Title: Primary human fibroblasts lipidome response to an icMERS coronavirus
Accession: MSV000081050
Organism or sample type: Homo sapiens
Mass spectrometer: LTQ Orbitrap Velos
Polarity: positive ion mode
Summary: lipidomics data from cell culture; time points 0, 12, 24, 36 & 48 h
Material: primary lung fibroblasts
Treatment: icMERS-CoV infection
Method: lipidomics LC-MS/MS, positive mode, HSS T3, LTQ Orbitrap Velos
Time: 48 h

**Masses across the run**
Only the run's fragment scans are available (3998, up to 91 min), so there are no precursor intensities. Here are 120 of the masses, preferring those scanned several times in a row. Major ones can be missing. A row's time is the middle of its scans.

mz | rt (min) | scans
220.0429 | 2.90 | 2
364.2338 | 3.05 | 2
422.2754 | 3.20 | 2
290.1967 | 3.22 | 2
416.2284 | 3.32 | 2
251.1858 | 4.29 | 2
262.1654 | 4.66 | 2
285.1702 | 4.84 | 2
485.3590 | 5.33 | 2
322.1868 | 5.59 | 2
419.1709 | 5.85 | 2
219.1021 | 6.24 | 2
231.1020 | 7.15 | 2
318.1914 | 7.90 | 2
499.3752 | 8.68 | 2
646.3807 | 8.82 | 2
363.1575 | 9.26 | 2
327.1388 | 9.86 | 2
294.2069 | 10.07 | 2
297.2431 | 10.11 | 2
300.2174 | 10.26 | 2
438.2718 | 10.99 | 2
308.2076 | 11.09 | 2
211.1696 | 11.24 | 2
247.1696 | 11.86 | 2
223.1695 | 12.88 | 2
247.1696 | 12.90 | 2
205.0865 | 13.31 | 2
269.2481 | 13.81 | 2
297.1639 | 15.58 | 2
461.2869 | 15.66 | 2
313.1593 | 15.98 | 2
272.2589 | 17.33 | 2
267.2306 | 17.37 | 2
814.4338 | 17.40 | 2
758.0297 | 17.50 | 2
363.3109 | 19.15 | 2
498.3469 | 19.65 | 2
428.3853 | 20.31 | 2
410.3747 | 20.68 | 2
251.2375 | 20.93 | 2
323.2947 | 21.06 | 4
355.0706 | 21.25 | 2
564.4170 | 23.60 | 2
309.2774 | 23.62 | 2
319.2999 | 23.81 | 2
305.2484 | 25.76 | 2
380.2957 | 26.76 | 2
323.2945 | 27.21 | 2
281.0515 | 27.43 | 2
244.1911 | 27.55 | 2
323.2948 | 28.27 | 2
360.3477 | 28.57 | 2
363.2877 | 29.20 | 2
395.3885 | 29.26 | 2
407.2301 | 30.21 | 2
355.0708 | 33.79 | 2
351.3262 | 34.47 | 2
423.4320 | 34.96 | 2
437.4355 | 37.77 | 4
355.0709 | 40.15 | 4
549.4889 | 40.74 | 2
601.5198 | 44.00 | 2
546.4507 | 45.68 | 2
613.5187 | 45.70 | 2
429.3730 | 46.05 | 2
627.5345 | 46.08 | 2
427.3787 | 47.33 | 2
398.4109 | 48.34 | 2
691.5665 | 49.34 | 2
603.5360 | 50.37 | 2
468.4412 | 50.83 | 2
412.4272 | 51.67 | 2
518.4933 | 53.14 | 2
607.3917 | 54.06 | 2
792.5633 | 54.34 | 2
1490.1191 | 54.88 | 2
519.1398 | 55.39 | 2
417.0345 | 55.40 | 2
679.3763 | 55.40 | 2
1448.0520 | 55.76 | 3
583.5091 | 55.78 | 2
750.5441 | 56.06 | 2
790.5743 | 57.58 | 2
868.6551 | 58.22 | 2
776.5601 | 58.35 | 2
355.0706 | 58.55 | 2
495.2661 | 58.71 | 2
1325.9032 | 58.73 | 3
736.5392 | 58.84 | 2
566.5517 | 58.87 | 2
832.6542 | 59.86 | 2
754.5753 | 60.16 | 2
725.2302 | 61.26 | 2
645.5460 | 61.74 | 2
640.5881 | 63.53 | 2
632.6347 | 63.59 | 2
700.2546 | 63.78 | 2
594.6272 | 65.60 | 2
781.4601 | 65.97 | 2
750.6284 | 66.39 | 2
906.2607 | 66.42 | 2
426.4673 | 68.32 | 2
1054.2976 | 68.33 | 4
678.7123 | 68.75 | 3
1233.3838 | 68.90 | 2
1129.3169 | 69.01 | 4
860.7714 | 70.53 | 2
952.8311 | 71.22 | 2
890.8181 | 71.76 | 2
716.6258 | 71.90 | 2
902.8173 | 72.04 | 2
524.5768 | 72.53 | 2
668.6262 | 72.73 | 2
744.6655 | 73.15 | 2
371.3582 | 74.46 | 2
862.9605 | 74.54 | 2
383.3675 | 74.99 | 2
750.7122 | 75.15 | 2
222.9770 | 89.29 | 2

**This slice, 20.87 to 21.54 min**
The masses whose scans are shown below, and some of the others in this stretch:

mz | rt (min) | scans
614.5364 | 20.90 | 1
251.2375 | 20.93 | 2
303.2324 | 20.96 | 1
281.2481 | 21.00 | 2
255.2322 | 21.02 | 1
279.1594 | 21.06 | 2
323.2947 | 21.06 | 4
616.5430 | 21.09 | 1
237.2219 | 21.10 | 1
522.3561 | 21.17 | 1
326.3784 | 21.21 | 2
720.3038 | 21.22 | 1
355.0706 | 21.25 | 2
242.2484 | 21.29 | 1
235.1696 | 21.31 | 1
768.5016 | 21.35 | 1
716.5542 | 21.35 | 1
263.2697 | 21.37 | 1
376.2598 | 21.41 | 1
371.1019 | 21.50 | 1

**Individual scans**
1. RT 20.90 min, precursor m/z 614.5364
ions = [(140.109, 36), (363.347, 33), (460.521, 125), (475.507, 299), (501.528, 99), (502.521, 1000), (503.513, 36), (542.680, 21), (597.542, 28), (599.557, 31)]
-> Reads as inorganic or metal-containing ion.

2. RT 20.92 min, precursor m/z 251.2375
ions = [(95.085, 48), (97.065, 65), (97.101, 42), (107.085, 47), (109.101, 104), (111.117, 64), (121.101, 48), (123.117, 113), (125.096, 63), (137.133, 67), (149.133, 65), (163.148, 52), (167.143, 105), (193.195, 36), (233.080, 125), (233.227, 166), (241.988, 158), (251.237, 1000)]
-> The ion is C17H31O+.
Peaks:
251.237: C17H31O+ (precursor)
233.227: C17H29+ (H2O lost)
193.195: C14H25+ (C3H6O lost)
167.143: C11H19O+ (C6H12 lost)
163.148: C12H19+ (C5H12O lost)
149.133: C11H17+ (C6H14O lost)
137.133: C10H17+ (C7H14O lost)
125.096: C8H13O+ (C9H18 lost)
123.117: C9H15+ (C8H16O lost)
121.101: C9H13+ (C8H18O lost)
111.117: C8H15+ (C9H16O lost)
109.101: C8H13+ (C9H18O lost)
107.085: C8H11+ (C9H20O lost)
97.101: C7H13+ (C10H18O lost)
97.065: C6H9O+ (C11H22 lost)
95.085: C7H11+ (C10H20O lost)

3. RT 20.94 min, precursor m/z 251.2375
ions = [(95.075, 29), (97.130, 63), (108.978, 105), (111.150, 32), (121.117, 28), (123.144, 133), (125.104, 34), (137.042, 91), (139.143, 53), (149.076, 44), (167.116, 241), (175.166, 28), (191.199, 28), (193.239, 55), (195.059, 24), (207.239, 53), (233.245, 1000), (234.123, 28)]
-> The ion is C17H31O+. A better scan would help confirm this. Much of the strong signal is not assigned to this ion.

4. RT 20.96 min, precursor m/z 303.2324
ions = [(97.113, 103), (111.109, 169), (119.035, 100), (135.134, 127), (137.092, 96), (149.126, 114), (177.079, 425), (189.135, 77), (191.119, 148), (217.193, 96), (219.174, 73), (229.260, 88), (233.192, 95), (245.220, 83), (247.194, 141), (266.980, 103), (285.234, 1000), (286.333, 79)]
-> The ion is C20H31O2+. A better scan would help confirm this. Much of the strong signal is not assigned to this ion.

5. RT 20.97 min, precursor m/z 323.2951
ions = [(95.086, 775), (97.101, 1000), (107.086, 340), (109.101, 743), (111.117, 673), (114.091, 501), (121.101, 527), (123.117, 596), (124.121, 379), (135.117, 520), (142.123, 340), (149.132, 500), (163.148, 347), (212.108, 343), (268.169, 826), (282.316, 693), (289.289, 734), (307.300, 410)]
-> Best ion formula, uncertain: C21H39O2+.
Peaks:
163.148: C12H19+ (C9H20O2 lost)
149.132: C11H17+ (C10H22O2 lost)
135.117: C10H15+ (C11H24O2 lost)
123.117: C9H15+
121.101: C9H13+
111.117: C8H15+
109.101: C8H13+
107.086: C8H11+
97.101: C7H13+
95.086: C7H11+

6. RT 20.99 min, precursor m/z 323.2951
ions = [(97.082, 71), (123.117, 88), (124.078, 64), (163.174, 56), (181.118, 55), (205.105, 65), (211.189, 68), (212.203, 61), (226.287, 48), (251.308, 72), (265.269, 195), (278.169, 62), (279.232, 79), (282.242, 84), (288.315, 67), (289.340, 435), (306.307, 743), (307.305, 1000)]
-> Best ion formula, uncertain: C21H39O2+. A better scan would help confirm this. Much of the strong signal is not assigned to this ion.

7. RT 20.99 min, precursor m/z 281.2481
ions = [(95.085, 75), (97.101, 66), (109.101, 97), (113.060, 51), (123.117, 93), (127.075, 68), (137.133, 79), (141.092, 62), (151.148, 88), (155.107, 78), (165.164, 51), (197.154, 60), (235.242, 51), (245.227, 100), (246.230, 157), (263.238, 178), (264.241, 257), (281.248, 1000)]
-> The ion is C18H33O2+.
Peaks:
281.248: C18H33O2+ (precursor)
263.238: C18H31O+ (H2O lost)
245.227: C18H29+ (2 H2O lost)
235.242: C17H31+ (CH2O2 lost)
197.154: C12H21O2+ (C6H12 lost)
165.164: C12H21+ (C6H12O2 lost)
155.107: C9H15O2+ (C9H18 lost)
151.148: C11H19+ (C7H14O2 lost)
141.092: C8H13O2+ (C10H20 lost)
137.133: C10H17+ (C8H16O2 lost)
127.075: C7H11O2+ (C11H22 lost)
123.117: C9H15+ (C9H18O2 lost)
113.060: C6H9O2+ (C12H24 lost)
109.101: C8H13+ (C10H20O2 lost)
97.101: C7H13+ (C11H20O2 lost)
95.085: C7H11+ (C11H22O2 lost)

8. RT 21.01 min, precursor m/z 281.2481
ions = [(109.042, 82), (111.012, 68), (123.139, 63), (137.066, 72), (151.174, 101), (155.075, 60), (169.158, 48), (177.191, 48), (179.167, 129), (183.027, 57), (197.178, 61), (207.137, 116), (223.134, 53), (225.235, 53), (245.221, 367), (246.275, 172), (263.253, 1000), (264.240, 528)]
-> The ion is C18H33O2+. A better scan would help confirm this. Much of the strong signal is not assigned to this ion.

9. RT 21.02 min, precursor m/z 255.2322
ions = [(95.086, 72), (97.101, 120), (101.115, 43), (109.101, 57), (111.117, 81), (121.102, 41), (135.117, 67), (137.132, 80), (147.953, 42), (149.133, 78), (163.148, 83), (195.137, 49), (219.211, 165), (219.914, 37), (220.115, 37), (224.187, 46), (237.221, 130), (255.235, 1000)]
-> Precursor loses H2O to 237.221, 2 H2O to 219.211. Formula candidates: C16H31O2+ 0.94. Under C16H31O2+: assigned ions: 237.221 C16H29O+, 219.211 C16H27+, 137.132 C10H17+, 135.117 C10H15+, 111.117 C8H15+, 109.101 C8H13+, 97.101 C7H13+, 95.086 C7H11+.

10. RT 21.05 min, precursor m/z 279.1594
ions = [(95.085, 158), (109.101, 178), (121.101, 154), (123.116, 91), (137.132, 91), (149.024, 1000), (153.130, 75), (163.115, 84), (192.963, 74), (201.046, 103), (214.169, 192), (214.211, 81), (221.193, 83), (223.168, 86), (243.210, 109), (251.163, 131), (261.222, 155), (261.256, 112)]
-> Likely formula C16H22O4 ([M+H]+, ion C16H23O4+). Likely class: Benzene and substituted derivatives.
Possible structures for C16H22O4 [M+H]+ (probability):
Dibutyl phthalate, CCCCOC(=O)c1ccccc1C(=O)OCCCC 0.13
Diisobutyl phthalate, CC(C)COC(=O)c1ccccc1C(=O)OCC(C)C 0.03
not listed 0.84
Peaks:
251.163: C15H23O3+ (CO lost)
149.024: C8H5O3+ (C8H18O lost)
137.132: C10H17+ (C6H6O4 lost)
123.116: C9H15+ (C7H8O4 lost)
121.101: C9H13+ (C7H10O4 lost)
109.101: C8H13+ (C8H10O4 lost)
95.085: C7H11+ (C9H12O4 lost)

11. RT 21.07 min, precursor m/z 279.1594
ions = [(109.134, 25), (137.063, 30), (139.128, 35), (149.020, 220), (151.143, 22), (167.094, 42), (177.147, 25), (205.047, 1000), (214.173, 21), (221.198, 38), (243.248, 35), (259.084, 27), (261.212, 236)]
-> The ion is C16H23O4+. A better scan would help confirm this. Much of the strong signal is not assigned to this ion.

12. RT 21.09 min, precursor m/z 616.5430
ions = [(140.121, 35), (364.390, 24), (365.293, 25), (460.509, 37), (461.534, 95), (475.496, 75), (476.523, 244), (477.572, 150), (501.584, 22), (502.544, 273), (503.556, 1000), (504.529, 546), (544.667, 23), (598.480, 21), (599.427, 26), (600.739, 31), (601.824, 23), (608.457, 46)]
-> Reads as inorganic or metal-containing ion.

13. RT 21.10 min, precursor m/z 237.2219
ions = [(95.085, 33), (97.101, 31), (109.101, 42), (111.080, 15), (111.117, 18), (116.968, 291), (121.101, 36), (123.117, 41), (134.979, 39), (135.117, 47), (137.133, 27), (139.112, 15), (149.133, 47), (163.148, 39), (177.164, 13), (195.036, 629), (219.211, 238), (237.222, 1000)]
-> The ion is C16H29O+.

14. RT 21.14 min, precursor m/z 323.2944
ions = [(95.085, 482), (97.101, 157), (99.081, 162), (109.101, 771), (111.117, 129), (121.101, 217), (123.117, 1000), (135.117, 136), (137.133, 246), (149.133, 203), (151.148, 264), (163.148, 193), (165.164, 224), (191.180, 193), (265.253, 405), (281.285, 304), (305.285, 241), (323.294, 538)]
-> The ion is C21H39O2+.
Peaks:
323.294: C21H39O2+ (precursor)
305.285: C21H37O+ (H2O lost)
281.285: C19H37O+ (C2H2O lost)
265.253: C18H33O+ (C3H6O lost)
191.180: C14H23+ (C7H16O2 lost)
165.164: C12H21+ (C9H18O2 lost)
163.148: C12H19+ (C9H20O2 lost)
151.148: C11H19+ (C10H20O2 lost)
149.133: C11H17+ (C10H22O2 lost)
137.133: C10H17+ (C11H22O2 lost)
135.117: C10H15+ (C11H24O2 lost)
123.117: C9H15+
121.101: C9H13+
111.117: C8H15+
109.101: C8H13+
99.081: C6H11O+
97.101: C7H13+
95.085: C7H11+

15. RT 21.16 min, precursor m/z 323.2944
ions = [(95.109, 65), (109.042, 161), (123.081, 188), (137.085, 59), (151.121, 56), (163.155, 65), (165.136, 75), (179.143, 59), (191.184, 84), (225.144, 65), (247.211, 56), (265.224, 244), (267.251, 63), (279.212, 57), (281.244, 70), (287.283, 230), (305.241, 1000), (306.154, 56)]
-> The ion is C21H39O2+. A better scan would help confirm this. Much of the strong signal is not assigned to this ion.

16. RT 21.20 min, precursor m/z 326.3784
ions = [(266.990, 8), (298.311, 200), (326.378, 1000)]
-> Best ion formula, uncertain: C22H48N+. A better scan would help confirm this.

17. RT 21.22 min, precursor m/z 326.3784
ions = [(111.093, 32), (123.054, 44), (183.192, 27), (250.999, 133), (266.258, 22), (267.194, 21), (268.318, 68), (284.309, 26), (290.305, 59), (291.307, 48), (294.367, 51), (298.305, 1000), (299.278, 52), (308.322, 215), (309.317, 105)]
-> Best ion formula, uncertain: C22H48N+. Much of the strong signal is not assigned to this ion.

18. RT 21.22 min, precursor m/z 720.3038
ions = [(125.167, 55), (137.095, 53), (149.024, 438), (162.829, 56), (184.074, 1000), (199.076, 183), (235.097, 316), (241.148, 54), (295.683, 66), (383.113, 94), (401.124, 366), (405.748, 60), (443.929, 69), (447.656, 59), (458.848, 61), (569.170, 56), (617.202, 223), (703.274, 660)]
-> Formula candidates: C39H46NO12+ 0.55. Under C39H46NO12+: fragment formulas: 703.274 C39H43O12+, 617.202 C34H33O11+, 401.124 C21H21O8+, 383.113 C21H19O7+, 235.097 C13H15O4+, 199.076 C13H11O2+, 149.024 C8H5O3+.

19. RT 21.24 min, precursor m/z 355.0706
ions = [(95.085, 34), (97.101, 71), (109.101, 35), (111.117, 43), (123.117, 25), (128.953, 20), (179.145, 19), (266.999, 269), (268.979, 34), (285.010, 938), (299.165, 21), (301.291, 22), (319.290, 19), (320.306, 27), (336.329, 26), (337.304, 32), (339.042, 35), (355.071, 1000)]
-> Reads as siloxane background ion.

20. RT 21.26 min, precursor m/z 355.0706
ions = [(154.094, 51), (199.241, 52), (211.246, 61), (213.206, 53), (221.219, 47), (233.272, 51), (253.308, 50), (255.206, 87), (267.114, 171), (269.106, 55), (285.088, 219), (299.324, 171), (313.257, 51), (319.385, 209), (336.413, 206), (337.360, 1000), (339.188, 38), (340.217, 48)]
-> Reads as siloxane background ion. A better scan would help confirm this.

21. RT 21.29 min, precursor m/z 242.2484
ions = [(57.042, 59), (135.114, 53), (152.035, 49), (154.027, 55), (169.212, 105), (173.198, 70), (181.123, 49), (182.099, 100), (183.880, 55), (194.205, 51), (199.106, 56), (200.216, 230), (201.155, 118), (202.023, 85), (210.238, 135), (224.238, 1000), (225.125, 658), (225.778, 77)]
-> Best ion formula, uncertain: C15H32NO+. Much of the strong signal is not assigned to this ion.

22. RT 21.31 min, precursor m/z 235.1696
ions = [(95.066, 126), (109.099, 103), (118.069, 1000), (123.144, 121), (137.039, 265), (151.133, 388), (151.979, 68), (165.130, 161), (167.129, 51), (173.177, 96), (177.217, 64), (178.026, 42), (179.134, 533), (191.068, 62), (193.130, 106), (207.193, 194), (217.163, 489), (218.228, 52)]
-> Best ion formula, uncertain: C15H23O2+. A better scan would help confirm this. Much of the strong signal is not assigned to this ion.

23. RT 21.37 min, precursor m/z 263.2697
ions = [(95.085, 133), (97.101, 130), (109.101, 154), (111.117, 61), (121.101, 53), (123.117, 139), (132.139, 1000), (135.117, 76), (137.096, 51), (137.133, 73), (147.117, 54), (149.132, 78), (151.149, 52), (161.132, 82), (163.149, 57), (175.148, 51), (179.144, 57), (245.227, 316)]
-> Best ion formula, uncertain: C14H35N2O2+. The call may need more than this one scan.
Peaks:
137.133: C10H17+
135.117: C10H15+
132.139: C7H18NO+ (C7H17NO lost)
123.117: C9H15+
121.101: C9H13+
111.117: C8H15+
109.101: C8H13+
97.101: C7H13+
95.085: C7H11+

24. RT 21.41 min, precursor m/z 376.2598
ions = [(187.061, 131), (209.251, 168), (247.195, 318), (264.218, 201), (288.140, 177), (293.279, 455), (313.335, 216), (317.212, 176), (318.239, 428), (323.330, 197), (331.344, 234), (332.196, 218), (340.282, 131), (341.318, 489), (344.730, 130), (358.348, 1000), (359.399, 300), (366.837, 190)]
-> Best ion formula, uncertain: C21H34N3O3+. A better scan would help confirm this. Much of the strong signal is not assigned to this ion.

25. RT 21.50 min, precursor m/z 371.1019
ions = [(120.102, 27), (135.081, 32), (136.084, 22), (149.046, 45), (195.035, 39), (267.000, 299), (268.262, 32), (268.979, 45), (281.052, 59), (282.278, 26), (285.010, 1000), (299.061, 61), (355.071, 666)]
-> Reads as siloxane background ion. A better scan would help confirm this.

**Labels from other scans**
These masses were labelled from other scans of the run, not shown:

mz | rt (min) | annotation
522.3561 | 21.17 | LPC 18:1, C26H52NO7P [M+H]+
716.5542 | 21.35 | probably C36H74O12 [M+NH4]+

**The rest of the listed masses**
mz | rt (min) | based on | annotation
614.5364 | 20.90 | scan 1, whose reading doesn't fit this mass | unlabelled
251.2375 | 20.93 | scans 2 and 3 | C17H31O+
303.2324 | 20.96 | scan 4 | probably C20H31O2+ (the spectrum may be mixed)
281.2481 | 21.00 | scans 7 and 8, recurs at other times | C18H33O2+ (perhaps background, or a peak's tail)
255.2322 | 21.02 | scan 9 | unlabelled
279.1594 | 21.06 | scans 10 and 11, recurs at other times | probably C16H22O4 [M+H]+ (perhaps background, or a peak's tail)
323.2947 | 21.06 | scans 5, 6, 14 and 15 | tentatively C21H39O2+
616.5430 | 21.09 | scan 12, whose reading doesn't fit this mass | unlabelled
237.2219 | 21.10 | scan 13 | probably C16H29O+
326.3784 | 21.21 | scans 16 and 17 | tentatively C22H48N+
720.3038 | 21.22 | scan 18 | unlabelled
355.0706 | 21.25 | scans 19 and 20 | probably a siloxane background ion
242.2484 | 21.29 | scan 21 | tentatively C15H32NO+ (the spectrum may be mixed)
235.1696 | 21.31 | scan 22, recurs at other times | tentatively C15H23O2+ (the spectrum may be mixed) (perhaps background, or a peak's tail)
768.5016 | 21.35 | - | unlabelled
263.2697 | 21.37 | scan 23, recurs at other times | tentatively C14H35N2O2+ (perhaps background, or a peak's tail)
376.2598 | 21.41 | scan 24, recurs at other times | tentatively C21H34N3O3+ (the spectrum may be mixed) (perhaps background, or a peak's tail)
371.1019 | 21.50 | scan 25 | probably a siloxane background ion